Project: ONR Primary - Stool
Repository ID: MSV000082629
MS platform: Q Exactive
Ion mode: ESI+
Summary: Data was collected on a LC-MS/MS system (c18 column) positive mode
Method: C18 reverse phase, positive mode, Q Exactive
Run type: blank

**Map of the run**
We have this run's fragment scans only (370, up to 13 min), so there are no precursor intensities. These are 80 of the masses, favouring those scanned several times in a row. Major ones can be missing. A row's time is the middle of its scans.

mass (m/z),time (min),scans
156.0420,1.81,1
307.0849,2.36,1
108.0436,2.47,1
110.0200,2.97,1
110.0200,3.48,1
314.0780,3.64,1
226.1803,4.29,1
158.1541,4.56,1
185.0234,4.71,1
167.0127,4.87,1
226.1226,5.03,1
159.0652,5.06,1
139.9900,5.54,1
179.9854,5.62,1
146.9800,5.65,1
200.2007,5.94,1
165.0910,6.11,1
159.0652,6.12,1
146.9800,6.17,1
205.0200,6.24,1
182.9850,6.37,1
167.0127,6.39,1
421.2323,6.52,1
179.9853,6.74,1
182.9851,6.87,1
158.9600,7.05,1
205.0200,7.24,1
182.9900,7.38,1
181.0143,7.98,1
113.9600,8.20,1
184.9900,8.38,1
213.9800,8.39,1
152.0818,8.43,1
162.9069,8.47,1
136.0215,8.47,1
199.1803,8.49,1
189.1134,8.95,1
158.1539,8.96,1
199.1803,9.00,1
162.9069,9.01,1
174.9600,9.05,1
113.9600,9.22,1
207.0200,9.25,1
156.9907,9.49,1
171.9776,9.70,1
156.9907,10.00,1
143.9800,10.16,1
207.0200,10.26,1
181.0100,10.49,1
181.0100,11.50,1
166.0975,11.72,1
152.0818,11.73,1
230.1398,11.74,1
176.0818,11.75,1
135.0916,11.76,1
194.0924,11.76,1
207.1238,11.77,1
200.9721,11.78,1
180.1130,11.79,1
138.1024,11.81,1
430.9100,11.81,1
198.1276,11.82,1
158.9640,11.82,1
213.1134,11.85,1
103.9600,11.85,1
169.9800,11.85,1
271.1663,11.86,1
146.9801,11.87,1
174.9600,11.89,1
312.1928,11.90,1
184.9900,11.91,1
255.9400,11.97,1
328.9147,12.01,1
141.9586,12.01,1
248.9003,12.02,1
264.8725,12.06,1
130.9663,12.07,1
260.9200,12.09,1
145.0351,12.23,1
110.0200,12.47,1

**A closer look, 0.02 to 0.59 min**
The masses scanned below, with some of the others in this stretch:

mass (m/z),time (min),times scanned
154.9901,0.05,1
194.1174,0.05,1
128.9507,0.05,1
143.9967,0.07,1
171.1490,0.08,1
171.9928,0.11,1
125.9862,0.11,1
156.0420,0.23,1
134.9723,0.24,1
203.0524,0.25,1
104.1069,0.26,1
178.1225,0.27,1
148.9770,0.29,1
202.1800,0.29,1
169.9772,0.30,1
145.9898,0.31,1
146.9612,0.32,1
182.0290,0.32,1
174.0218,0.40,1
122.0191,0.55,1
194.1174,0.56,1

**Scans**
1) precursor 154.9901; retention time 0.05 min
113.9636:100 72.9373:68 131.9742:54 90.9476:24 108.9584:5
Likely inorganic or metal-containing ion.

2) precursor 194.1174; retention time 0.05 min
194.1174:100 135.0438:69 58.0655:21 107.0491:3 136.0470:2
Tentatively (4-carboxyphenyl)methyl-trimethylazanium, C[N+](C)(C)Cc1ccc(C(=O)O)cc1 or a related isomer (C11H16NO2, [M]+).
Ranked candidates for C11H16NO2 [M]+:
  (4-carboxyphenyl)methyl-trimethylazanium, C[N+](C)(C)Cc1ccc(C(=O)O)cc1, p=0.35
  (3-carboxyphenyl)methyl-trimethylazanium, C[N+](C)(C)Cc1cccc(C(=O)O)c1, p=0.06
  other, p=0.59
Annotated peaks:
  194.1174: C11H16NO2+ (precursor)
  135.0438: C8H7O2+ loss of C3H9N
  58.0655: C3H8N+

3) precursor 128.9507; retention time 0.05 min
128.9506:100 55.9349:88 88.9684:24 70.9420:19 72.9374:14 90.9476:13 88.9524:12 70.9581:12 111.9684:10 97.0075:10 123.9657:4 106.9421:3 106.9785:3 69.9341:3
Likely inorganic or metal-containing ion.

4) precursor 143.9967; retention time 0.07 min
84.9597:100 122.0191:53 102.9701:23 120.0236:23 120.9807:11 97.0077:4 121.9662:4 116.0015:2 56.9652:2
Likely inorganic or metal-containing ion. This scan alone may not settle the call.

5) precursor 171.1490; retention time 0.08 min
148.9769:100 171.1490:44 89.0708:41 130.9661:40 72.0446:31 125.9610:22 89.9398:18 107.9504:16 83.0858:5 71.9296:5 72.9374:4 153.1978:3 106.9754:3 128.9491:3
Tentative composition C9H19N2O+. Some main peaks are unassigned, so the spectrum may be mixed.

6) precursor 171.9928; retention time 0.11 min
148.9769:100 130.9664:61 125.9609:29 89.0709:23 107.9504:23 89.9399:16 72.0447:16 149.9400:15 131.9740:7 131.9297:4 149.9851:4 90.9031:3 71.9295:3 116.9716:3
Likely inorganic or metal-containing ion.

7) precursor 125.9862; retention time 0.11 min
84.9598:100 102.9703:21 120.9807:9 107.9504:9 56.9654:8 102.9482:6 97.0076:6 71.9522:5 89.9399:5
Likely inorganic or metal-containing ion.

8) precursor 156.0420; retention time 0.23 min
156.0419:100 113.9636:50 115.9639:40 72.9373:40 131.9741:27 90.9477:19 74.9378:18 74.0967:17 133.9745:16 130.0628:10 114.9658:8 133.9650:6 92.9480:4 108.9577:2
Likely inorganic or metal-containing ion. This scan alone may not settle the call.

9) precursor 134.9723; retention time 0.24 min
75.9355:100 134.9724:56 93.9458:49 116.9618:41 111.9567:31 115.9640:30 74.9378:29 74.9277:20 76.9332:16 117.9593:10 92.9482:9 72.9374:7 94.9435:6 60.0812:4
Likely inorganic or metal-containing ion.

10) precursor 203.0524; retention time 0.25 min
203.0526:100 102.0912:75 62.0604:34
Tentative composition C6H12NaO6+. This scan alone may not settle the call.

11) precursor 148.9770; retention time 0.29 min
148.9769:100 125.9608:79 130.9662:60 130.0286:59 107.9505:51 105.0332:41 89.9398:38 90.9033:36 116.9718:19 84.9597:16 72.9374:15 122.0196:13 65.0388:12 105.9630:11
Likely inorganic or metal-containing ion.

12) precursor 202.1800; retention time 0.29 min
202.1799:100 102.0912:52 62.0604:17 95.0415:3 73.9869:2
Likely 4-Hydroxy-1-(2-hydroxyethyl)-2,2,6,6-tetramethylpiperidine, CC1(C)CC(O)CC(C)(C)N1CCO (C11H23NO2, [M+H]+).
Ranked candidates for C11H23NO2 [M+H]+:
  4-Hydroxy-1-(2-hydroxyethyl)-2,2,6,6-tetramethylpiperidine, CC1(C)CC(O)CC(C)(C)N1CCO, p=0.83
  other, p=0.17
Annotated peaks:
  202.1799: C11H24NO2+ (precursor)
  102.0912: C5H12NO+
  62.0604: C2H8NO+

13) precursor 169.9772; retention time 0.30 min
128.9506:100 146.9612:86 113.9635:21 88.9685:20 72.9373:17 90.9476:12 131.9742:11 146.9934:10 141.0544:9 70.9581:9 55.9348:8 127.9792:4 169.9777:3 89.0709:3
Likely inorganic or metal-containing ion.

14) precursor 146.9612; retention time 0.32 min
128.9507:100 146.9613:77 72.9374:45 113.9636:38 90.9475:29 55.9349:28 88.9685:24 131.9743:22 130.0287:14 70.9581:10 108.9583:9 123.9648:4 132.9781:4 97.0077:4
Likely inorganic or metal-containing ion.

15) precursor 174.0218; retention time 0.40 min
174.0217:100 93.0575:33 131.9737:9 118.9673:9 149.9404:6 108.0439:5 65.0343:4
Tentatively Sulfanilic acid, Nc1ccc(S(=O)(=O)O)cc1 (C6H7NO3S, [M+H]+).
Ranked candidates for C6H7NO3S [M+H]+:
  Sulfanilic acid, Nc1ccc(S(=O)(=O)O)cc1, p=0.70
  Metanilic acid, Nc1cccc(S(=O)(=O)O)c1, p=0.04
  other, p=0.26
Annotated peaks:
  174.0217: C6H8NO3S+ (precursor)
  108.0439: C6H6NO+ loss of H2O2S
  93.0575: C6H7N+•

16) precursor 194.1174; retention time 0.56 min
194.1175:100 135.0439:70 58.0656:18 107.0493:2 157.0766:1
Tentatively (4-carboxyphenyl)methyl-trimethylazanium, C[N+](C)(C)Cc1ccc(C(=O)O)cc1 or a related isomer (C11H16NO2, [M]+).
Ranked candidates for C11H16NO2 [M]+:
  (4-carboxyphenyl)methyl-trimethylazanium, C[N+](C)(C)Cc1ccc(C(=O)O)cc1, p=0.35
  (3-carboxyphenyl)methyl-trimethylazanium, C[N+](C)(C)Cc1cccc(C(=O)O)c1, p=0.06
  other, p=0.59
Annotated peaks:
  194.1175: C11H16NO2+ (precursor)
  135.0439: C8H7O2+ loss of C3H9N
  58.0656: C3H8N+

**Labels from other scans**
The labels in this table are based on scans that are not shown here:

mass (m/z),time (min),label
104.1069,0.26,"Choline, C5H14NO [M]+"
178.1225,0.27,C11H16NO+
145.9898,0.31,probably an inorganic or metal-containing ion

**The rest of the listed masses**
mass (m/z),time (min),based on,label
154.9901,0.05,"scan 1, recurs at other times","probably an inorganic or metal-containing ion (perhaps background, or a peak's tail)"
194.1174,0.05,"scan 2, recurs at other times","tentatively (4-carboxyphenyl)methyl-trimethylazanium or an isomer, C11H16NO2 [M]+, usually a lab contaminant (perhaps background, or a peak's tail)"
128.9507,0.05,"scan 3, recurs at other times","probably an inorganic or metal-containing ion (perhaps background, or a peak's tail)"
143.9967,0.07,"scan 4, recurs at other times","probably an inorganic or metal-containing ion (perhaps background, or a peak's tail)"
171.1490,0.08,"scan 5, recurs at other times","tentatively C9H19N2O+ (the spectrum may be mixed) (perhaps background, or a peak's tail)"
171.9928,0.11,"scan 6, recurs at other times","probably an inorganic or metal-containing ion (perhaps background, or a peak's tail)"
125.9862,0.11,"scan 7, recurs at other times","probably an inorganic or metal-containing ion (perhaps background, or a peak's tail)"
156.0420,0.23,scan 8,probably an inorganic or metal-containing ion
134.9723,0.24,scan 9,probably an inorganic or metal-containing ion
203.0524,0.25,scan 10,tentatively C6H12NaO6+
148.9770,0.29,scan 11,probably an inorganic or metal-containing ion
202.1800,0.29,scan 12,"likely 4-Hydroxy-1-(2-hydroxyethyl)-2,2,6,6-tetramethylpiperidine, C11H23NO2 [M+H]+, usually a lab contaminant"
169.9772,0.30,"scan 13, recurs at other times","probably an inorganic or metal-containing ion (perhaps background, or a peak's tail)"
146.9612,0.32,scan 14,probably an inorganic or metal-containing ion
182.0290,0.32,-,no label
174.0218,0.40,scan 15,"tentatively Sulfanilic acid, C6H7NO3S [M+H]+, usually a lab contaminant"
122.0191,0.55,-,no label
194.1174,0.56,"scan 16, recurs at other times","tentatively (4-carboxyphenyl)methyl-trimethylazanium or an isomer, C11H16NO2 [M]+, usually a lab contaminant (perhaps background, or a peak's tail)"